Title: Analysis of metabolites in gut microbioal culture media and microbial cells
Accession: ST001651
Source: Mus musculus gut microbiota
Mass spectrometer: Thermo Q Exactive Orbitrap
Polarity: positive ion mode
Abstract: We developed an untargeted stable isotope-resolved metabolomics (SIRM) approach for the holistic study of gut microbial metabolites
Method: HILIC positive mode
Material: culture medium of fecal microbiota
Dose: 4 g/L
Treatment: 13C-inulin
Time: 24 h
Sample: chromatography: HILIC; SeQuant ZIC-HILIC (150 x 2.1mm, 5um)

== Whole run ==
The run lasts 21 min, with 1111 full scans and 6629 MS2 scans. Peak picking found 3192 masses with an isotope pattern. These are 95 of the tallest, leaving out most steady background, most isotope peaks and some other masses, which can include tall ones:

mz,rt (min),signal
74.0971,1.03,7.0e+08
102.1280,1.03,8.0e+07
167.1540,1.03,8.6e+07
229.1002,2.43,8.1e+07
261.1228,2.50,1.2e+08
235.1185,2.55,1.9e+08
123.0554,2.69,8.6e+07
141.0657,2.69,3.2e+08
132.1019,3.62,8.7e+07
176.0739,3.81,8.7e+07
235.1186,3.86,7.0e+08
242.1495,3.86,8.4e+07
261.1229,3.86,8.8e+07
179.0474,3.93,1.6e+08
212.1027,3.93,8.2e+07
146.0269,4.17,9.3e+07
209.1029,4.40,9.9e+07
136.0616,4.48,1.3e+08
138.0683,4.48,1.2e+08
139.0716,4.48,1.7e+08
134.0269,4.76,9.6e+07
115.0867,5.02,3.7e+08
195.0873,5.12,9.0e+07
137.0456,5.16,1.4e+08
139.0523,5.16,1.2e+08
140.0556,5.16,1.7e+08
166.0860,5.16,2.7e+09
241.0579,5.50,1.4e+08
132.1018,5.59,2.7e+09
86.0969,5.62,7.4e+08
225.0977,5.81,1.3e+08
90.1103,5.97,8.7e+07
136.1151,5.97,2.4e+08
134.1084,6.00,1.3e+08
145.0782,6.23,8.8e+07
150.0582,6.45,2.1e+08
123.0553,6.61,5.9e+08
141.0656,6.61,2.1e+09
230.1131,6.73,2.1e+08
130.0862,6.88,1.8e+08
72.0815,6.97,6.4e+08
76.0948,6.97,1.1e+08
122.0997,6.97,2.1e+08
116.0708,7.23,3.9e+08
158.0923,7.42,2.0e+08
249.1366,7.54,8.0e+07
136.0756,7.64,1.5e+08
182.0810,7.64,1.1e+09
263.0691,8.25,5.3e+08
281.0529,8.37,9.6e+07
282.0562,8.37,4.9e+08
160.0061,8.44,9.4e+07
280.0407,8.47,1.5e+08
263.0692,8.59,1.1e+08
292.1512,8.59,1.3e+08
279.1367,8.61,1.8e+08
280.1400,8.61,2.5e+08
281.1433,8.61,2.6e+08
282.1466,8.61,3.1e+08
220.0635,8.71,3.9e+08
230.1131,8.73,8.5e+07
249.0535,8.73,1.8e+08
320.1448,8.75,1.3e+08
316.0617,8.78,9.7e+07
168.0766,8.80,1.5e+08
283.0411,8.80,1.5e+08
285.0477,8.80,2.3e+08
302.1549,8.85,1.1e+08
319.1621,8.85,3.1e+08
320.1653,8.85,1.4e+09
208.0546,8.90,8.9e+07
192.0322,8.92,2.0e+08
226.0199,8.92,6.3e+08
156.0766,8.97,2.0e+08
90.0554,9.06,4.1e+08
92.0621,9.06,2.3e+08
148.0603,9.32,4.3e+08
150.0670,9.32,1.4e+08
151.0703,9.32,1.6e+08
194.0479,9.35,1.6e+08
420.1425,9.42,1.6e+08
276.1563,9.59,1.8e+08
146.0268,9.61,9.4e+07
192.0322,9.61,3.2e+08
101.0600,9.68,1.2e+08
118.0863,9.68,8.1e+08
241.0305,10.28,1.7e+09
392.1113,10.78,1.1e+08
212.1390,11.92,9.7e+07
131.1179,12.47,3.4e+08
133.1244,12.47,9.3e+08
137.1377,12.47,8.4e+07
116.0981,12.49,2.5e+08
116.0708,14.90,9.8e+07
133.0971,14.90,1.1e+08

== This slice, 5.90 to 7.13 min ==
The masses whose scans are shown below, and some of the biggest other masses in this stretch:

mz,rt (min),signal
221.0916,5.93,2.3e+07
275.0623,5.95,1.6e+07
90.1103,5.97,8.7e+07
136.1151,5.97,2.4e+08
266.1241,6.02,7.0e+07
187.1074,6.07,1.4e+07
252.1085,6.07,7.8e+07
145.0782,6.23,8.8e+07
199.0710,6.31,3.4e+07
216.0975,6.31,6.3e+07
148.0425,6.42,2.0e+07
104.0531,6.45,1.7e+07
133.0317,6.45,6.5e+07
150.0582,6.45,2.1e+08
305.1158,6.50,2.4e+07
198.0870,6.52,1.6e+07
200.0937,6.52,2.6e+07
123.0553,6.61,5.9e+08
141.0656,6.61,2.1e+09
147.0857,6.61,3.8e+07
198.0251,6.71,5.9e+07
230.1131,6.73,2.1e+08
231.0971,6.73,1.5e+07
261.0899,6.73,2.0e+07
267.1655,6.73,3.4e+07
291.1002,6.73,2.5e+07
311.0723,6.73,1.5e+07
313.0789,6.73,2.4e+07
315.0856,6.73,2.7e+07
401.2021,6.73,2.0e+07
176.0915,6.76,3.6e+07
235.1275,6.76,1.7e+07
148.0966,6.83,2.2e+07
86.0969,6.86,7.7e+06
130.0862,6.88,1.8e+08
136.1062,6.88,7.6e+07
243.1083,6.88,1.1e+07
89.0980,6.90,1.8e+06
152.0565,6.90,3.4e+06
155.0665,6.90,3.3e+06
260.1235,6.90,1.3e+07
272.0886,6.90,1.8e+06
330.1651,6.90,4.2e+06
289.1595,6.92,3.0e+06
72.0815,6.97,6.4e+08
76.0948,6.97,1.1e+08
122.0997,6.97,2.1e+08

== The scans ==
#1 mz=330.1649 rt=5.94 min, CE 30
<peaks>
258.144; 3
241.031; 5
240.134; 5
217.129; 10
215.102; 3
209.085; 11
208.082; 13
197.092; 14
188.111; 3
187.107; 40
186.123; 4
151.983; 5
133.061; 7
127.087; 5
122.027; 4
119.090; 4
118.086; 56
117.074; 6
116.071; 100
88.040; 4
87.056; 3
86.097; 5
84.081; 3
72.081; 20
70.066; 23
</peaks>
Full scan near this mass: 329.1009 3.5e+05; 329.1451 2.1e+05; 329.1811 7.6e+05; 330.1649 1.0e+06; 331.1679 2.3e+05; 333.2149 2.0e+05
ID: [M+H]+ of C14H23N3O6; a weak lead is Asp-Val-Pro, CC(C)C(NC(=O)C(N)CC(=O)O)C(=O)N1CCCC1C(=O)O or something close to it.
Fragment ions: 240.134 C11H18N3O3+ | 208.082 C7H14NO6+ | 197.092 C9H13N2O3+ | 187.107 C8H15N2O3+ | 133.061 C4H9N2O3+ | 127.087 C6H11N2O+ | 118.086 C5H12NO2+ | 116.071 C5H10NO2+ | 86.097 C5H12N+ | 72.081 C4H10N+ | 70.066 C4H8N+
Ranked candidates for C14H23N3O6 [M+H]+: Asp-Val-Pro, CC(C)C(NC(=O)C(N)CC(=O)O)C(=O)N1CCCC1C(=O)O (0.36) | none of these (0.64)

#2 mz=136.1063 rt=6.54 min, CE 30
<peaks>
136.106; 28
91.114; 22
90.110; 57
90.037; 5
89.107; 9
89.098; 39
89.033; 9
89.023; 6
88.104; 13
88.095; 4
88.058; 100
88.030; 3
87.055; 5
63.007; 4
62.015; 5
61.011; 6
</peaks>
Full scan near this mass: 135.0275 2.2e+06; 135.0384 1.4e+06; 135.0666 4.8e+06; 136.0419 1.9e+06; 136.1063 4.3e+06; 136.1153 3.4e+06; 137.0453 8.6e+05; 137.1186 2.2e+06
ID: Low-mass fragments fit 89.107 C4H13N2+. No confident formula. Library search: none. The spectrum may be mixed.

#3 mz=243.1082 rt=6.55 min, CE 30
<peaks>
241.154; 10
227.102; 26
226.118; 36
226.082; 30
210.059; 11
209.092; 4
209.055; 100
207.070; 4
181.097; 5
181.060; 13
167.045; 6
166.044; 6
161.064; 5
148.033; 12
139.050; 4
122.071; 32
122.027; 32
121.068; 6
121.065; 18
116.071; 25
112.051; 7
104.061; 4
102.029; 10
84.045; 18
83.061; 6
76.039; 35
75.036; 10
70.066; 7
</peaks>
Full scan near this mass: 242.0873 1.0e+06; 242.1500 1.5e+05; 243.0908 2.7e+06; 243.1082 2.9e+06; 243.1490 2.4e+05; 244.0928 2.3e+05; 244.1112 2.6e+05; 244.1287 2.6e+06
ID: Composition C9H15N4O4+; not identified further. Another ion of the same compound would help confirm this. Much of the strong signal is not assigned to this ion.

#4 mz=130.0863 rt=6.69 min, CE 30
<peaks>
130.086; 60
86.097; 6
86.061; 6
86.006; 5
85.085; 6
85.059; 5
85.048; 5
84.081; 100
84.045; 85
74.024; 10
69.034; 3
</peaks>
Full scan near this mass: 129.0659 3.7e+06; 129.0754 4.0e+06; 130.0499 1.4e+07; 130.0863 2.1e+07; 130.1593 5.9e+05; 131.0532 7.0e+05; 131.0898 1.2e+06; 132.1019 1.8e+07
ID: Tentatively Pipecolic acid, O=C(O)C1CCCCN1 (C6H11NO2, [M+H]+). Class: Carboxylic acids and derivatives.
Fragment ions: 130.086 precursor | 86.097 C5H12N+ | 86.061 C4H8NO+ | 84.081 C5H10N+ | 84.045 C4H6NO+ | 74.024 C2H4NO2+
Ranked candidates for C6H11NO2 [M+H]+: Pipecolic acid, O=C(O)C1CCCCN1 (0.68) | none of these (0.32)

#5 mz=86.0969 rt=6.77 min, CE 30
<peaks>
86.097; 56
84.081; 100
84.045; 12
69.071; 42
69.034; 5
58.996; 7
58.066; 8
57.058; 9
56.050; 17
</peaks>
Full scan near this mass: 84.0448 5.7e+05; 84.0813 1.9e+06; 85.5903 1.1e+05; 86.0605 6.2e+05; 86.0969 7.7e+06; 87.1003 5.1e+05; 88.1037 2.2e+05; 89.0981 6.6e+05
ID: C5H12N+; most likely C5H11N as [M+H]+. No structure assigned.

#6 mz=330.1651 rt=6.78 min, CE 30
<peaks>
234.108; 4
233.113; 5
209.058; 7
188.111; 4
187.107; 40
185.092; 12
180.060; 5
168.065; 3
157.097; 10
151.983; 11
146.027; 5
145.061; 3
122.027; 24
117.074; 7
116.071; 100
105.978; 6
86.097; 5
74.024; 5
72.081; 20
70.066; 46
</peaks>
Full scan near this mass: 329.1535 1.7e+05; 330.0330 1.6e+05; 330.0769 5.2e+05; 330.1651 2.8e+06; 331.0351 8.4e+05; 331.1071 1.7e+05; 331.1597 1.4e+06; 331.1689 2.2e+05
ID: [M+H]+ of C14H23N3O6; a weak lead is Asp-Val-Pro, CC(C)C(NC(=O)C(N)CC(=O)O)C(=O)N1CCCC1C(=O)O or something close to it. This scan alone may not settle the call.
Fragment ions: 234.108 C8H16N3O5+ | 233.113 C9H17N2O5+ | 187.107 C8H15N2O3+ | 185.092 C8H13N2O3+ | 157.097 C7H13N2O2+ | 116.071 C5H10NO2+ | 86.097 C5H12N+ | 74.024 C2H4NO2+ | 72.081 C4H10N+ | 70.066 C4H8N+

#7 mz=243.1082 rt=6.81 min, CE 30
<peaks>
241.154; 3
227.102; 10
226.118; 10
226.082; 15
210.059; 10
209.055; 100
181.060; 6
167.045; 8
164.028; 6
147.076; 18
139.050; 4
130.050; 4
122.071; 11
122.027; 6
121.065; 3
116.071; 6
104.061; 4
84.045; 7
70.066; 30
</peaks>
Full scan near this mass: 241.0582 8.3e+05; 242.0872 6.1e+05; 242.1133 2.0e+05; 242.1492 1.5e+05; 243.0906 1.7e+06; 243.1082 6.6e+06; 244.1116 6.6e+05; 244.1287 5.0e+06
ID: Composition C9H15N4O4+; not identified further. Another ion of the same compound would help confirm this. Much of the strong signal is not assigned to this ion.

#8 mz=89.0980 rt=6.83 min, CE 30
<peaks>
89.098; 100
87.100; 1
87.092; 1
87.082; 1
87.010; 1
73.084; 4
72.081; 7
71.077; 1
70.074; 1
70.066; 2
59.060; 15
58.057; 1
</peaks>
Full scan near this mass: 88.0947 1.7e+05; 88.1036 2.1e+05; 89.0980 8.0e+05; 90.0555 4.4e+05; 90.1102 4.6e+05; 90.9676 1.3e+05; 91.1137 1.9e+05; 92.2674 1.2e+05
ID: No confident formula. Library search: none.

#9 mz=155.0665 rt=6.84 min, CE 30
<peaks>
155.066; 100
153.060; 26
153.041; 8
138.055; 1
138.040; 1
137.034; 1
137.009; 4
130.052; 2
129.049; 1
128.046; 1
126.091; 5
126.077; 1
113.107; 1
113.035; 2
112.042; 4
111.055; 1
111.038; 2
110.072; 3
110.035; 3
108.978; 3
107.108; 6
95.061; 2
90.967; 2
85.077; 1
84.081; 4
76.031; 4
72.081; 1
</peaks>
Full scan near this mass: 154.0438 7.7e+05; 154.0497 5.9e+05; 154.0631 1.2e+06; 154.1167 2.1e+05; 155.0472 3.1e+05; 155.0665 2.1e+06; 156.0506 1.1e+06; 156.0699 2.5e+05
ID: Low-mass fragments fit 110.035 C4H4N3O+. No confident formula. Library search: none.

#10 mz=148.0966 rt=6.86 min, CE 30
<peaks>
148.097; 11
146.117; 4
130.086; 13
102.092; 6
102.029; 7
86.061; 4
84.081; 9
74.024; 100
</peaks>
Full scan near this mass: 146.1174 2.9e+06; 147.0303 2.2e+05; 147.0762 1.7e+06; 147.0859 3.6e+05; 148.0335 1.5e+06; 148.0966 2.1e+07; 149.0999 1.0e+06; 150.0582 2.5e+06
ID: C6H13NO3, [M+H]+: Hydroxyisoleucine or an isomer (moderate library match). NC(C(=O)O)C(C)C(C)O.
Fragment ions: 148.097 precursor | 130.086 C6H12NO2+ | 102.092 C5H12NO+ | 84.081 C5H10N+ | 74.024 C2H4NO2+

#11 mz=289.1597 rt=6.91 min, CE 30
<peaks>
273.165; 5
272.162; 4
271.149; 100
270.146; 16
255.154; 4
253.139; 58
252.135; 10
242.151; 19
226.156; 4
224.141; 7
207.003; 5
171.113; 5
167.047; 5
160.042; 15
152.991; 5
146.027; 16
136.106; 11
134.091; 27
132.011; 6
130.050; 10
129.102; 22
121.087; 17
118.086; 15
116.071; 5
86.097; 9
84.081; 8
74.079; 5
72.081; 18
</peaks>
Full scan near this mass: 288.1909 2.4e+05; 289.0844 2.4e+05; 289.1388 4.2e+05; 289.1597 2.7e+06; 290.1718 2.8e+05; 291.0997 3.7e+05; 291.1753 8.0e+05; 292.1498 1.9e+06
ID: Precursor loses H2O to 271.149, 2 H2O to 253.139. Low-mass fragments fit 130.050 C5H8NO3+, 129.102 C6H13N2O+, 118.086 C5H12NO2+, 86.097 C5H12N+, 84.081 C5H10N+, 72.081 C4H10N+. No confident formula. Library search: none.

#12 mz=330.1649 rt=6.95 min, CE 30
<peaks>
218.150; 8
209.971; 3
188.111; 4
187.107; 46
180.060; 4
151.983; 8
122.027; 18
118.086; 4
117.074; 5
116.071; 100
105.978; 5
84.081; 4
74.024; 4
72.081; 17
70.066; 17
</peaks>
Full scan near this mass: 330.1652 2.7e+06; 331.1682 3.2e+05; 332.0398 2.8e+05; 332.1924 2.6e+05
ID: Tentative composition C14H24N3O6+. Another ion of the same compound would help confirm this.
Fragment ions: 218.150 C9H20N3O3+ | 187.107 C8H15N2O3+ | 116.071 C5H10NO2+ | 105.978 CNO5+ | 74.024 C2H4NO2+ | 72.081 C4H10N+ | 70.066 C4H8N+

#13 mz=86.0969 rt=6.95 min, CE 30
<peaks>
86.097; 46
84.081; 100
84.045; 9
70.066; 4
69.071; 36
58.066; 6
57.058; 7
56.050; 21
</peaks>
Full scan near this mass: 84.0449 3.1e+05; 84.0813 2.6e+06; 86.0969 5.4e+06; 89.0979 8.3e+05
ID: C5H12N+; most likely C5H11N as [M+H]+. No structure assigned.

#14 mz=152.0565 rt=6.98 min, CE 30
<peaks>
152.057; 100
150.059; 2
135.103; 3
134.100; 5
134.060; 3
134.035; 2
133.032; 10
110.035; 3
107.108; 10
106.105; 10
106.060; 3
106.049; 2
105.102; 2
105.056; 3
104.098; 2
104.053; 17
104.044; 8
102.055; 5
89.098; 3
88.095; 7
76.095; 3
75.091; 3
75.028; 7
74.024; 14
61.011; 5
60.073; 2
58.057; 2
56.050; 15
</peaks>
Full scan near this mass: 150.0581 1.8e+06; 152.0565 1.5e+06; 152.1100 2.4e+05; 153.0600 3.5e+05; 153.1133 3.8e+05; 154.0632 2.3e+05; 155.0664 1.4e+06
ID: Precursor loses CH4S to 104.053. Low-mass fragments fit 110.035 C4H4N3O+, 102.055 C4H8NO2+, 75.091 C3H11N2+, 74.024 C2H4NO2+. No confident formula. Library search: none.

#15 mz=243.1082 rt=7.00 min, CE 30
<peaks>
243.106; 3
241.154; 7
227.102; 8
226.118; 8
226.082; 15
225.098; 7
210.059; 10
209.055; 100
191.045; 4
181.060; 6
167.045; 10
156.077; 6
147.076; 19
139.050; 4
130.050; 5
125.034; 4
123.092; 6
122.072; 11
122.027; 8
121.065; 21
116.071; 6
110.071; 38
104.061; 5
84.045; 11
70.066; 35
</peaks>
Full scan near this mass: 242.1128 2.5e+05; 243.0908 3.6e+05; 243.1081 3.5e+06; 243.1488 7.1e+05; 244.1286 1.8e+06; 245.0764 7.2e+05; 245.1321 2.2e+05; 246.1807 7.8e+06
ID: Composition C9H15N4O4+; not identified further. Another ion of the same compound would help confirm this.
Fragment ions: 243.106 precursor | 226.082 C9H12N3O4+ | 225.098 C9H13N4O3+ | 181.060 C8H9N2O3+ | 167.045 C7H7N2O3+ | 156.077 C6H10N3O2+ | 147.076 C5H11N2O3+ | 139.050 C6H7N2O2+ | 130.050 C5H8NO3+ | 123.092 C7H11N2+ | 122.072 C6H8N3+ | 116.071 C5H10NO2+ | 110.071 C5H8N3+ | 84.045 C4H6NO+ | 70.066 C4H8N+

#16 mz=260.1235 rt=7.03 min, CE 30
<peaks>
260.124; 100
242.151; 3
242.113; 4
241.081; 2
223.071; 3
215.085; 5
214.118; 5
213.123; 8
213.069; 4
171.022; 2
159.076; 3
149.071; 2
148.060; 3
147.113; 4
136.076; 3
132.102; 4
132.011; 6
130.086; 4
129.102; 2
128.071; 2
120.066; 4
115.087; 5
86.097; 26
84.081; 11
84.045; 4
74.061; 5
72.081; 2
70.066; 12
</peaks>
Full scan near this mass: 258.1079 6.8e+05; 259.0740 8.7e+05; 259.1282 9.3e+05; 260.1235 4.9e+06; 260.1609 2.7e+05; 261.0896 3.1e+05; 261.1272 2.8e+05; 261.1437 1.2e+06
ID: Tentative composition C10H18N3O5+.
Fragment ions: 260.124 precursor | 242.113 C10H16N3O4+ | 214.118 C9H16N3O3+ | 159.076 C6H11N2O3+ | 149.071 C8H9N2O+ | 148.060 C5H10NO4+ | 147.113 C6H15N2O2+ | 136.076 C8H10NO+ | 132.102 C6H14NO2+ | 130.086 C6H12NO2+ | 129.102 C6H13N2O+ | 128.071 C6H10NO2+ | 120.066 C4H10NO3+ | 115.087 C5H11N2O+ | 86.097 C5H12N+ | 84.081 C5H10N+ | 84.045 C4H6NO+ | 74.061 C3H8NO+ | 72.081 C4H10N+ | 70.066 C4H8N+

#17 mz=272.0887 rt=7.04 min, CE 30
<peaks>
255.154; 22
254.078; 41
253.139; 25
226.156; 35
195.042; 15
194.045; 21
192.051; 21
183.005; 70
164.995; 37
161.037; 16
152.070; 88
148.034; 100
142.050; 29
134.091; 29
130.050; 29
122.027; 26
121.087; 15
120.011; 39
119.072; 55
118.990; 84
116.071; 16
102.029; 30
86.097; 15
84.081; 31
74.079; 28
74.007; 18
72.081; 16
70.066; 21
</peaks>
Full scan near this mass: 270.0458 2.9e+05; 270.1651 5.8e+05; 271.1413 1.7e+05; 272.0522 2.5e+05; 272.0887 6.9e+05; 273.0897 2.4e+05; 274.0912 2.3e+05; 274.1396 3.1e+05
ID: Precursor loses H2O to 254.078. Low-mass fragments fit 152.070 C8H10NO2+, 142.050 C6H8NO3+, 130.050 C5H8NO3+, 116.071 C5H10NO2+, 86.097 C5H12N+, 84.081 C5H10N+, 72.081 C4H10N+, 70.066 C4H8N+. Commonly read as 86.097 (leucine or isoleucine immonium), 84.081 (lysine or pipecolate immonium), 70.066 (proline immonium), though other structures fit. No confident formula. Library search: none.

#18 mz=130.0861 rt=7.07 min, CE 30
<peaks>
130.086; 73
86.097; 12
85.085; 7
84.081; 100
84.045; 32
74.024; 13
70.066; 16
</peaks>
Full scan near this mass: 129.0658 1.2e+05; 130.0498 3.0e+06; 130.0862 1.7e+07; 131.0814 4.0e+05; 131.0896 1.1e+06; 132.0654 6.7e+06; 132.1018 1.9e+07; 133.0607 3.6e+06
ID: This mass peaks at the same time as that of scan 10, and the two masses fit one molecule, C6H13NO3, as [M+H]+ there and [M+H-H2O]+ here. So this ion is probably C6H12NO2+.
Fragment ions: 130.086 precursor | 86.097 C5H12N+ | 84.081 C5H10N+ | 84.045 C4H6NO+ | 74.024 C2H4NO2+ | 70.066 C4H8N+

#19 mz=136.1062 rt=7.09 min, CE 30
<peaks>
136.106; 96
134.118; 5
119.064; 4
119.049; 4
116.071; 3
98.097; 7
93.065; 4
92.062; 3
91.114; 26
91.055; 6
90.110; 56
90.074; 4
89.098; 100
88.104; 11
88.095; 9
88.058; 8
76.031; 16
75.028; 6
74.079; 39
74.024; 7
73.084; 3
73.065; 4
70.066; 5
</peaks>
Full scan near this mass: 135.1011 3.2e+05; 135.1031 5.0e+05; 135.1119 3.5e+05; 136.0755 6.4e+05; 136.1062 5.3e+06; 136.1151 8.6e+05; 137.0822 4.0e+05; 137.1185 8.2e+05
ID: Precursor loses CH4S to 88.104. No confident formula. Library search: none.

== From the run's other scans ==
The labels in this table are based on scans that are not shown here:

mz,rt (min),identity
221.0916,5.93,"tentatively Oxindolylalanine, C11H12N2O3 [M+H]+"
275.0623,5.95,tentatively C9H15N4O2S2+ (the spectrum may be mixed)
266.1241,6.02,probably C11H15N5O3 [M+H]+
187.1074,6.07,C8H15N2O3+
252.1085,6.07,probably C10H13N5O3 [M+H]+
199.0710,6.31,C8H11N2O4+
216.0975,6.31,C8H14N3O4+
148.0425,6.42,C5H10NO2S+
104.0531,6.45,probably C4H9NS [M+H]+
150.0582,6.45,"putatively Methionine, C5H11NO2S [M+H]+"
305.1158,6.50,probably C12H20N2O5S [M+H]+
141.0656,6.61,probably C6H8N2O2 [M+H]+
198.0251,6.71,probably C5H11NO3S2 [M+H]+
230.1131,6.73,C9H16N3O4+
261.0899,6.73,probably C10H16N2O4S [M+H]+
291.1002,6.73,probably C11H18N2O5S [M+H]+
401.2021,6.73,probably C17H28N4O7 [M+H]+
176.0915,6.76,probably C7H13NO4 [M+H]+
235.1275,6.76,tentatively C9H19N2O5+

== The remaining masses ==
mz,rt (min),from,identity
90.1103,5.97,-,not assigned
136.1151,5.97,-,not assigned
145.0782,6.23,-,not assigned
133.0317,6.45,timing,probably [M+H-NH3]+ of the molecule that gives 150.0582 (putatively Methionine)
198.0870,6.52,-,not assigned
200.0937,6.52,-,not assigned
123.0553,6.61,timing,probably [M+H-H2O]+ of the molecule that gives 141.0656 (C6H8N2O2)
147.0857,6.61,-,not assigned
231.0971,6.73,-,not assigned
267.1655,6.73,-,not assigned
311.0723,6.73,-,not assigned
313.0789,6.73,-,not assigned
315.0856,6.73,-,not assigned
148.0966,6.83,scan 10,"tentatively Hydroxyisoleucine or an isomer, C6H13NO3 [M+H]+"
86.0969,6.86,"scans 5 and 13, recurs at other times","probably C5H11N [M+H]+ (perhaps background, or a peak's tail)"
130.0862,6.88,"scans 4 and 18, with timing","tentatively Pipecolic acid, C6H11NO2 [M+H]+, though it may just be [M+H-H2O]+ of the molecule that gives 148.0966 (tentatively Hydroxyisoleucine or an isomer)"
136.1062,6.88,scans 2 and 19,not assigned
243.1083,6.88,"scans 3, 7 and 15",probably C9H15N4O4+ (the spectrum may be mixed)
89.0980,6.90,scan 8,not assigned
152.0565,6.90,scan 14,not assigned
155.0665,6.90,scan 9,not assigned
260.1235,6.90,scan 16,tentatively C10H18N3O5+
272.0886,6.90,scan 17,not assigned
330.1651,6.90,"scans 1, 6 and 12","tentatively Asp-Val-Pro or an isomer, C14H23N3O6 [M+H]+"
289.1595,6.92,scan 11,not assigned
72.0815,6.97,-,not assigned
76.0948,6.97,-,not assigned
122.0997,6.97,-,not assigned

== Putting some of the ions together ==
- At 6.45 min, 2 masses probably come from one molecule, putatively Methionine (C5H11NO2S): 150.0582 [M+H]+ and 133.0317 [M+H-NH3]+.
- At 6.61 min, 2 masses probably come from one molecule, C6H8N2O2: 141.0656 [M+H]+ and 123.0553 [M+H-H2O]+.